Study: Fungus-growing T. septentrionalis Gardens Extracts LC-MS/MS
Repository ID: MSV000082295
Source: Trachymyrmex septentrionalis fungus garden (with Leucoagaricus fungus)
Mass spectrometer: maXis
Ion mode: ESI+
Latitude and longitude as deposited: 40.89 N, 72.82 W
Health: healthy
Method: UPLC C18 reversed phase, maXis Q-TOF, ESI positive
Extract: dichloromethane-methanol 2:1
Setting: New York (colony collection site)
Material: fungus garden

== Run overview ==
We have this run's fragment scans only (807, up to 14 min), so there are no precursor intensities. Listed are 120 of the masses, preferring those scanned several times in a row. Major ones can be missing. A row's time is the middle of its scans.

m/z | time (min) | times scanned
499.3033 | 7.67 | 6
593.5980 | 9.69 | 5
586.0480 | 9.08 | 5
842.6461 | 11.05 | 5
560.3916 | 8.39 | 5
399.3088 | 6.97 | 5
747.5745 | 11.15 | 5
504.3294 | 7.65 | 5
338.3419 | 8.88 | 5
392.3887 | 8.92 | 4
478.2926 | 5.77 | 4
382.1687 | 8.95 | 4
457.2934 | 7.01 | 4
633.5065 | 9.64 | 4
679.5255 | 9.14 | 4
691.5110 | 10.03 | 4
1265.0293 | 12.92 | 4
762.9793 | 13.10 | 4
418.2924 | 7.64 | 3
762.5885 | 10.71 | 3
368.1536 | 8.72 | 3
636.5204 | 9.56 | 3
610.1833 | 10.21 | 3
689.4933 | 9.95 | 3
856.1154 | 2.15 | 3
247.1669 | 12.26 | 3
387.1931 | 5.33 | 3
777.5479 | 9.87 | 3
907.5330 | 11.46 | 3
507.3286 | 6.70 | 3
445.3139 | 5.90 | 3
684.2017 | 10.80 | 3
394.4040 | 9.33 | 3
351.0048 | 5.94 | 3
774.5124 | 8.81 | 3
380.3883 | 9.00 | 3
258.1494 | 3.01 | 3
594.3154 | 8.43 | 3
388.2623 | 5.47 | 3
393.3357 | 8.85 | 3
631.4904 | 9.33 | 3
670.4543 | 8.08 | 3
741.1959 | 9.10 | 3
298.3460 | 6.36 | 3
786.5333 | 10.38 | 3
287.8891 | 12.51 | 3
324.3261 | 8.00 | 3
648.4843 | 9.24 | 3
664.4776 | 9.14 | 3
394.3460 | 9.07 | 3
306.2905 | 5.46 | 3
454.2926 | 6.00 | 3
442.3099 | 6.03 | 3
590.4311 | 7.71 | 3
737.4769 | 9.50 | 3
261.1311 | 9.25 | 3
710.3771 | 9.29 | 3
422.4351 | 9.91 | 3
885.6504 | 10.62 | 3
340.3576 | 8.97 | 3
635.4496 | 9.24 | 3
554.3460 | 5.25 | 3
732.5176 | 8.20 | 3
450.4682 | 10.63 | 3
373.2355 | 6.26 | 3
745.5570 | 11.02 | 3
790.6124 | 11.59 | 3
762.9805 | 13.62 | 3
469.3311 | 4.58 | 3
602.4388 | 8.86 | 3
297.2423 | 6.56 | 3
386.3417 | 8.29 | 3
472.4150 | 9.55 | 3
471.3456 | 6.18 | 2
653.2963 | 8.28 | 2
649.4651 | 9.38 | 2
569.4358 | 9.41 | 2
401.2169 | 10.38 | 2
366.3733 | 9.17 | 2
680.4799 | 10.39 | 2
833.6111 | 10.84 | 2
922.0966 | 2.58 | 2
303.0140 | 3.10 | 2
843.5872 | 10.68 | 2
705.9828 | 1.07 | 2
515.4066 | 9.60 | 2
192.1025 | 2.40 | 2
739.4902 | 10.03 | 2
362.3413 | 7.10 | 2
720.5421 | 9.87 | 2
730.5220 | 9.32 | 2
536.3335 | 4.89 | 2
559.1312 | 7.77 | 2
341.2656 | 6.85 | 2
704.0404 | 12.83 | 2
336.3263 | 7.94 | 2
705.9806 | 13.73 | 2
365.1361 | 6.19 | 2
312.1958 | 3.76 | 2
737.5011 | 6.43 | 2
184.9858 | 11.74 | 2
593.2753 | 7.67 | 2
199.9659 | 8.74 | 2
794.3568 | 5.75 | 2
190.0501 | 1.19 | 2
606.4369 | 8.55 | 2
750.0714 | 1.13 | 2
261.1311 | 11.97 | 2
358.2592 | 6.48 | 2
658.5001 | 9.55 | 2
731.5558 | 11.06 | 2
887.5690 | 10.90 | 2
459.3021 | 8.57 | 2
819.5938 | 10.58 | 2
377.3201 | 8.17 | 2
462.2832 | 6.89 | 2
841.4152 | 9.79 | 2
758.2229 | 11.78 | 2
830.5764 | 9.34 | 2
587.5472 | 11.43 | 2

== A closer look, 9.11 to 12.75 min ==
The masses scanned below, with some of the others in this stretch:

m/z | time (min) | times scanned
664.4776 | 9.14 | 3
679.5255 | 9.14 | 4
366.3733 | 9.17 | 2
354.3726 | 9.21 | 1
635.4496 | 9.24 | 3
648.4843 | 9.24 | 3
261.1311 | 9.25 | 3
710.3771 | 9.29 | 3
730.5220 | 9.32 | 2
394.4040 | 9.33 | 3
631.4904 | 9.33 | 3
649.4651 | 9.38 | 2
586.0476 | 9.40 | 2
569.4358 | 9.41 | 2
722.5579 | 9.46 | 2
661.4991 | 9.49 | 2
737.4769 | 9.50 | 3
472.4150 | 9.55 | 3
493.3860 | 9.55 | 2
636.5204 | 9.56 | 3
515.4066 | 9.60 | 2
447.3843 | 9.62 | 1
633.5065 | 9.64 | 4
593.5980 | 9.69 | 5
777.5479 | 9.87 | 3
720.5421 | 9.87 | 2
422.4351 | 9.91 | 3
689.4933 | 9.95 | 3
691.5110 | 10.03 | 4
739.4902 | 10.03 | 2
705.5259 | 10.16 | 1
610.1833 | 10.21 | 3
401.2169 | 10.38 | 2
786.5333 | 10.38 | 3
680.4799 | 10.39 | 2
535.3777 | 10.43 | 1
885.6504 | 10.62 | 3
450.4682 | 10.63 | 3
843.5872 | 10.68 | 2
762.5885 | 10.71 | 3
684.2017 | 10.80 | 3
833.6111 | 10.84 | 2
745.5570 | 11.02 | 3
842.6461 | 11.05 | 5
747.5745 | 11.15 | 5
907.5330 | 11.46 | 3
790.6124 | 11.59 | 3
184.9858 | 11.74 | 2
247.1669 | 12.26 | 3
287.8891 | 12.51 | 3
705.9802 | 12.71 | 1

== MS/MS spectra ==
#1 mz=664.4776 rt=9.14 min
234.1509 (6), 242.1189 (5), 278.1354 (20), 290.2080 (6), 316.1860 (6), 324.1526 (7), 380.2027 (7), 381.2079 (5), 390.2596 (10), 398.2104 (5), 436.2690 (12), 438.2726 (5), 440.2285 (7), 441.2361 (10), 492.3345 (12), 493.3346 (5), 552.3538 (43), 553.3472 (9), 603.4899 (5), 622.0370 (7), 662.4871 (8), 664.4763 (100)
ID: Ion formula probably C38H66NO8+. This scan alone may not settle the call. (p = 0.79).
Peak assignments: 234.1509 C14H20NO2+ | 242.1189 C15H16NO2+ | 324.1526 C24H20O+• | 436.2690 C24H38NO6+ | 440.2285 C22H34NO8+ | 441.2361 C22H35NO8+• | 492.3345 C28H46NO6+ | 552.3538 C30H50NO8+ | 603.4899 C37H65NO5+• | 664.4763 C38H66NO8+ precursor

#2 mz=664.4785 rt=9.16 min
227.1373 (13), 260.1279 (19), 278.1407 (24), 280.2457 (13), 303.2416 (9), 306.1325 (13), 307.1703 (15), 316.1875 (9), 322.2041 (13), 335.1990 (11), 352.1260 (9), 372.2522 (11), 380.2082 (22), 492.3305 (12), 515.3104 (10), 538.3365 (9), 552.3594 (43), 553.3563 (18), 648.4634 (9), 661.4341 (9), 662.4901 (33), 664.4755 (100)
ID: Ion formula probably C38H66NO8+. This scan alone may not settle the call.

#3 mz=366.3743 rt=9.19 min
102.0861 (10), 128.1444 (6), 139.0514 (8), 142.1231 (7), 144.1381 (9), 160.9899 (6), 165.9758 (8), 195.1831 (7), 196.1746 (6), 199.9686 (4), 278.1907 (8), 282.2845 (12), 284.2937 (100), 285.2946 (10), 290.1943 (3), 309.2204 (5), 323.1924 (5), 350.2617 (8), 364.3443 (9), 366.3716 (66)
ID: Likely N-cyclohexyloctadecanamide, CCCCCCCCCCCCCCCCCC(=O)NC1CCCCC1 or a close isomer (C24H47NO, [M+H]+). This scan alone may not settle the call. (p = 0.73).
Peak assignments: 128.1444 C8H18N+ | 142.1231 C8H16NO+ | 144.1381 C8H18NO+ | 284.2937 C18H38NO+ loss of C6H10 | 366.3716 C24H48NO+ precursor

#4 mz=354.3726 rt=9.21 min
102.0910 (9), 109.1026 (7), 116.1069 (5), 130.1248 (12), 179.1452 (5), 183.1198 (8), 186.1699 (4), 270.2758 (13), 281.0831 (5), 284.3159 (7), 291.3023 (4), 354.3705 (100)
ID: Ion formula probably C23H48NO+.

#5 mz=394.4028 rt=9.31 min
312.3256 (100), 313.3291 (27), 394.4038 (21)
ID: Ion C26H52NO+, likely [M+H]+ of C26H51NO; structure open. (p = 0.94). Class: Fatty Acyls.
Ranked candidates for C26H51NO [M+H]+: CCCCCCCCCCCCCCCCCCCC(=O)NC1CCCCC1 (in silico) (0.17) | none of these (0.83)
Peak assignments: 312.3256 C20H42NO+ loss of C6H10 | 394.4038 C26H52NO+ precursor

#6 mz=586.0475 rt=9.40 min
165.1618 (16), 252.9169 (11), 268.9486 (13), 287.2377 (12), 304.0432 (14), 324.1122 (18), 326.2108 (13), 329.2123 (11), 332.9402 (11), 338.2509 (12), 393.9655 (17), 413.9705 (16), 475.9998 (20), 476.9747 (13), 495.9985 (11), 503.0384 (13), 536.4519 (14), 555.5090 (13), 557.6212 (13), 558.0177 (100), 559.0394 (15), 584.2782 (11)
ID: Mass differences fit HCN to 559.0394, C2H4 to 558.0177.

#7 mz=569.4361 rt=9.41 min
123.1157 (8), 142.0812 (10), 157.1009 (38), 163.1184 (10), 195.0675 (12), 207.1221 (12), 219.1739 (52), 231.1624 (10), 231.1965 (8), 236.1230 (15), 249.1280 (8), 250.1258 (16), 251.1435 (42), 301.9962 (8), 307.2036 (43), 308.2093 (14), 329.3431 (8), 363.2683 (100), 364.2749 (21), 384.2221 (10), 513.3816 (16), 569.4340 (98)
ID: Small ions: 157.1009 C12H13+. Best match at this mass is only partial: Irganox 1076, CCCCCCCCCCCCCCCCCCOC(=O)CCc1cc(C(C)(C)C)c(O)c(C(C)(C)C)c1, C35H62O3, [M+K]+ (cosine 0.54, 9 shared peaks).

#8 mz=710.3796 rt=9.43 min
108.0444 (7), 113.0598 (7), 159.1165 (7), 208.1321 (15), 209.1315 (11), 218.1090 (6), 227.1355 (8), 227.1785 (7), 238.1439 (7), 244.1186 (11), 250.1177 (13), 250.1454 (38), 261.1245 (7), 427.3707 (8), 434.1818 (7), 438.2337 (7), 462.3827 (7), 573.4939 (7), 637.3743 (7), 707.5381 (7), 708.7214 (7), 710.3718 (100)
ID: No confident match or formula.

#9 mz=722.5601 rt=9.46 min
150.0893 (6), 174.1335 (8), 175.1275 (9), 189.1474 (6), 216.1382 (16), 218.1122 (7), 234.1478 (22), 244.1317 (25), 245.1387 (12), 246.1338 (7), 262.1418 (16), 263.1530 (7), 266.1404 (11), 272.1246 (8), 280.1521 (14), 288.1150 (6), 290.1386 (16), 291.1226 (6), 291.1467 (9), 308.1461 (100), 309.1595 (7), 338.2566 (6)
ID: Formula candidates: C42H76NO8+ 0.14.

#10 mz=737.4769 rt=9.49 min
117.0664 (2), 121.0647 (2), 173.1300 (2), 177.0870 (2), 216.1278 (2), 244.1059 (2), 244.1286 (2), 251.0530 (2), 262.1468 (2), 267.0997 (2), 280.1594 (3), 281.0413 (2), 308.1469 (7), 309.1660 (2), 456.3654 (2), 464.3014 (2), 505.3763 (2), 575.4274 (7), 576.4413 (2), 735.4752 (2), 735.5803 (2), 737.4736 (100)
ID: Mass differences fit C6H10O5 to 575.4274.

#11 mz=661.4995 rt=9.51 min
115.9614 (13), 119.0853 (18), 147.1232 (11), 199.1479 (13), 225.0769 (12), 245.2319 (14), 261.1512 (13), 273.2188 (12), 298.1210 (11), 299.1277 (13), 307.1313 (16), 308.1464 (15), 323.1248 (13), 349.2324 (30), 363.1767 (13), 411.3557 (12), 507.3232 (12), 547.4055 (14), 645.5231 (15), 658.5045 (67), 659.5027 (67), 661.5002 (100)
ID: Small ions: 147.1232 C5H15N4O+, 119.0853 C9H11+.

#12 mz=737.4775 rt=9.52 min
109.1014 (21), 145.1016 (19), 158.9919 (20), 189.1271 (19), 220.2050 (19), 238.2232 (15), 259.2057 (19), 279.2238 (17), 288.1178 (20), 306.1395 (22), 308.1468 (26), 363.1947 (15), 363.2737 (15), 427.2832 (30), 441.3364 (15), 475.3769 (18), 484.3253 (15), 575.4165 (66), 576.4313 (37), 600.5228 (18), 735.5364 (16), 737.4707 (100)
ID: Small ions: 145.1016 C11H13+, 109.1014 C8H13+.

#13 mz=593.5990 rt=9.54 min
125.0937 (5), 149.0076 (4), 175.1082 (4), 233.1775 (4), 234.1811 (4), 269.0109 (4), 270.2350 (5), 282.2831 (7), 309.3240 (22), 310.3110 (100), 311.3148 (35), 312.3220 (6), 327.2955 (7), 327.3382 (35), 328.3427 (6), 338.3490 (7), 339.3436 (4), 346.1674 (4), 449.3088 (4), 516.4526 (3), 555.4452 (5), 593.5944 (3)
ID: Ion formula probably C38H77N2O2+. This scan alone may not settle the call. (p = 0.72).
Ranked candidates for C38H76N2O2 [M+H]+: CCCCCCCCCCCCCCCCCC(=O)NCCNC(=O)CCCCCCCCCCCCCCCCC (0.24) | CC(C)CCCCCCCCCCCCCCC(=O)NCCNC(=O)CCCCCCCCCCCCCCC(C)C (0.04) | none of these (0.72)
Peak assignments: 310.3110 C20H40NO+ | 327.3382 C20H43N2O+ | 593.5944 C38H77N2O2+ precursor

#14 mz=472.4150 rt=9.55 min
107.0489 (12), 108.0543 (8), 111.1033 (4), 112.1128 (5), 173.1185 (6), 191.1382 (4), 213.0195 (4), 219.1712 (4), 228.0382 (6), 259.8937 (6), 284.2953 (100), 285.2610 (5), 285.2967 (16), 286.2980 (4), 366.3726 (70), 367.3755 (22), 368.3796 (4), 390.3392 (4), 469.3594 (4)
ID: Formula candidates: C31H54NO2+ 0.73. Top candidate: [M+H]+ of C31H53NO2. Under C31H54NO2+: peaks explained: 366.3726 C24H48NO+, 284.2953 C18H38NO+, 112.1128 C7H14N+, 107.0489 C7H7O+.

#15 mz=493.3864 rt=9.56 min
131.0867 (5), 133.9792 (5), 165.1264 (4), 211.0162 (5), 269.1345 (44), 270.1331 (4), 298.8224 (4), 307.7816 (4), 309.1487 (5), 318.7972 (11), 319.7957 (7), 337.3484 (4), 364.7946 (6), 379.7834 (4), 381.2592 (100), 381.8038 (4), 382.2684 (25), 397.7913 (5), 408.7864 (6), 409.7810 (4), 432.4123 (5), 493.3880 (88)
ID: Ion C28H54NaO5+, likely [M+Na]+ of C28H54O5; structure open. This scan alone may not settle the call. (p = 0.76).
Ranked candidates for C28H54O5 [M+Na]+: 2-ethylhexyl 6-[6-(2-ethylhexoxy)-6-oxohexoxy]hexanoate, CCCCC(CC)COC(=O)CCCCCOCCCCCC(=O)OCC(CC)CCCC (0.17) | none of these (0.83)
Peak assignments: 131.0867 C10H11+ | 381.2592 C20H38NaO5+ | 493.3880 C28H54NaO5+ precursor

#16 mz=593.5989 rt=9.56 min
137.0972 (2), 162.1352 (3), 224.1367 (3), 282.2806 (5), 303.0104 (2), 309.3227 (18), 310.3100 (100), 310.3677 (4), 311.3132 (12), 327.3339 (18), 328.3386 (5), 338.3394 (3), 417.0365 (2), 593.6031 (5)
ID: Ion C38H77N2O2+, likely [M+H]+ of C38H76N2O2; structure open. This scan alone may not settle the call. (p = 0.70).
Ranked candidates for C38H76N2O2 [M+H]+: CCCCCCCCCCCCCCCCCC(=O)NCCNC(=O)CCCCCCCCCCCCCCCCC (0.24) | CC(C)CCCCCCCCCCCCCCC(=O)NCCNC(=O)CCCCCCCCCCCCCCC(C)C (0.04) | none of these (0.72)
Peak assignments: 282.2806 C18H36NO+ | 310.3100 C20H40NO+ | 593.6031 C38H77N2O2+ precursor

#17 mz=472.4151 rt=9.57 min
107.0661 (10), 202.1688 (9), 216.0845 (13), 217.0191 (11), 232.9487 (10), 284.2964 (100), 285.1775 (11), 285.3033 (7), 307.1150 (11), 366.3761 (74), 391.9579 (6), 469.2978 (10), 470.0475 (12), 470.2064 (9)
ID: Formula candidates: C31H54NO2+ 0.43.

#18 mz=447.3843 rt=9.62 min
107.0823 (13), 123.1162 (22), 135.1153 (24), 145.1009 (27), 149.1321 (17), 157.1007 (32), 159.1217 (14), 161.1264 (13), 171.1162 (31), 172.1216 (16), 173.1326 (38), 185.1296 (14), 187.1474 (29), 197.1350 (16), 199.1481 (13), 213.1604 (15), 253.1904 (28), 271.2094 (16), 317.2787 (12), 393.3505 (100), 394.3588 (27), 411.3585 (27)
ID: Ion C29H51O3+, likely [M+H]+ of C29H50O3; structure open. (p = 0.92). Class: Steroids and steroid derivatives.
Peak assignments: 123.1162 C9H15+ | 145.1009 C11H13+ | 149.1321 C11H17+ | 157.1007 C12H13+ | 171.1162 C13H15+ | 173.1326 C13H17+ | 187.1474 C14H19+ | 199.1481 C15H19+ | 393.3505 C29H45+ loss of 3 H2O | 394.3588 C29H46+•

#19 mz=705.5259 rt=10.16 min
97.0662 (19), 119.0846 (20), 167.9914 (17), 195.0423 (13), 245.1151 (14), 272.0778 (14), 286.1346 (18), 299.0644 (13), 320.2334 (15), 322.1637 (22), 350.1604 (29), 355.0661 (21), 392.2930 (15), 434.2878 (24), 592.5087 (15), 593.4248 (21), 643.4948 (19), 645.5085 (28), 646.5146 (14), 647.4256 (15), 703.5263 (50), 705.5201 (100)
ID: Mass differences fit C2H4O2 to 645.5085. Small ions: 97.0662 C6H9O+.

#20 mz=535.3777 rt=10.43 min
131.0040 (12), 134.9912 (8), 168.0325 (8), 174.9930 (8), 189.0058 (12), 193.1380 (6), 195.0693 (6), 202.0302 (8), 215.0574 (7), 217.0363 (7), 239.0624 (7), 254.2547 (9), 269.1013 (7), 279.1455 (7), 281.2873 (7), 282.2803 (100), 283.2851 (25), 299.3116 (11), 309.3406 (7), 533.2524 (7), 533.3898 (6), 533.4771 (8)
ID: Formula candidates: C27H55N2O6S+ 0.11.

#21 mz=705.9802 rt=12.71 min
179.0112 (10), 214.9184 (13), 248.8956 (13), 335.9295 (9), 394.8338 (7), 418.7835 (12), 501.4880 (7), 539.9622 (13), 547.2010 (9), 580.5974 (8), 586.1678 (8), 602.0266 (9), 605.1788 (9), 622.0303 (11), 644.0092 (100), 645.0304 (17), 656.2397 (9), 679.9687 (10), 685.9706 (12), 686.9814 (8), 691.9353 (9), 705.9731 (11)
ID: Level 4: C19H22FNO20S2 | [M+K]+.
Peak assignments: 248.8956 CH3FKO7S2+ | 622.0303 C19H21KNO20+ loss of HFS2 | 644.0092 C19H22FKO19S+• | 679.9687 C17H20FKNO20S2+ loss of C2H2 | 685.9706 C19H21KNO20S2+ loss of HF | 705.9731 C19H22FKNO20S2+ precursor

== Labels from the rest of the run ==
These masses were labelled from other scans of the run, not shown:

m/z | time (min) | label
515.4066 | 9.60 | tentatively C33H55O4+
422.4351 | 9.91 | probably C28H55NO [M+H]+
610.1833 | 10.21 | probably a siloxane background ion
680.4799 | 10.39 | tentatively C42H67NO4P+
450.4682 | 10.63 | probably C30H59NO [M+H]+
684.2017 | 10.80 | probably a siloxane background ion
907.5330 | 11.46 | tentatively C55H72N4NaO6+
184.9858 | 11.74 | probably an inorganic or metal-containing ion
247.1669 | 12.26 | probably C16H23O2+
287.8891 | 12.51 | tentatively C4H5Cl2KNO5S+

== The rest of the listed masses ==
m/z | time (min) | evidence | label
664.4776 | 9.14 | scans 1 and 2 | tentatively C38H66NO8+
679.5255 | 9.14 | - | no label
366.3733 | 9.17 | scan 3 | likely N-cyclohexyloctadecanamide or an isomer, C24H47NO [M+H]+, usually a lab contaminant
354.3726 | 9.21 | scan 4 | tentatively C23H48NO+
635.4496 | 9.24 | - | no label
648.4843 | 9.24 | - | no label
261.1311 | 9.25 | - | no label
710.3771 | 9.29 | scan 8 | no label
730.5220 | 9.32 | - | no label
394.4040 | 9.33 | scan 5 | probably C26H51NO [M+H]+
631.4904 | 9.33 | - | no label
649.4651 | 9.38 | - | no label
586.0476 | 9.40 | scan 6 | no label
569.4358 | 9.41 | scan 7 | no label
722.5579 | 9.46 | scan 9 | no label
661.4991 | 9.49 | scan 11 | no label
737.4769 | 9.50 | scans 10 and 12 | no label
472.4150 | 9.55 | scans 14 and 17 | no label
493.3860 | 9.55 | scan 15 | probably C28H54O5 [M+Na]+
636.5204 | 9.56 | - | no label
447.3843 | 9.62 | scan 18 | probably C29H50O3 [M+H]+
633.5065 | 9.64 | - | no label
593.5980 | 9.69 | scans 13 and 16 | probably C38H76N2O2 [M+H]+
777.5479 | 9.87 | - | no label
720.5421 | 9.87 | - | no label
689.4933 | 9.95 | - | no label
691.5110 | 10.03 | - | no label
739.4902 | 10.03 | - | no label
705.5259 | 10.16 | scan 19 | no label
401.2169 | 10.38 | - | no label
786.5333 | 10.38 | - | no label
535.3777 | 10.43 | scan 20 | no label
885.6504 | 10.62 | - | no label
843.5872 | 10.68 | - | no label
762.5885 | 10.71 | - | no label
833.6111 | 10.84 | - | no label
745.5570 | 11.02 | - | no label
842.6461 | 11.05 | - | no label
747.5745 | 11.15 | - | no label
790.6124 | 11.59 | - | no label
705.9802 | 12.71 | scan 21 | probably C19H22FNO20S2 [M+K]+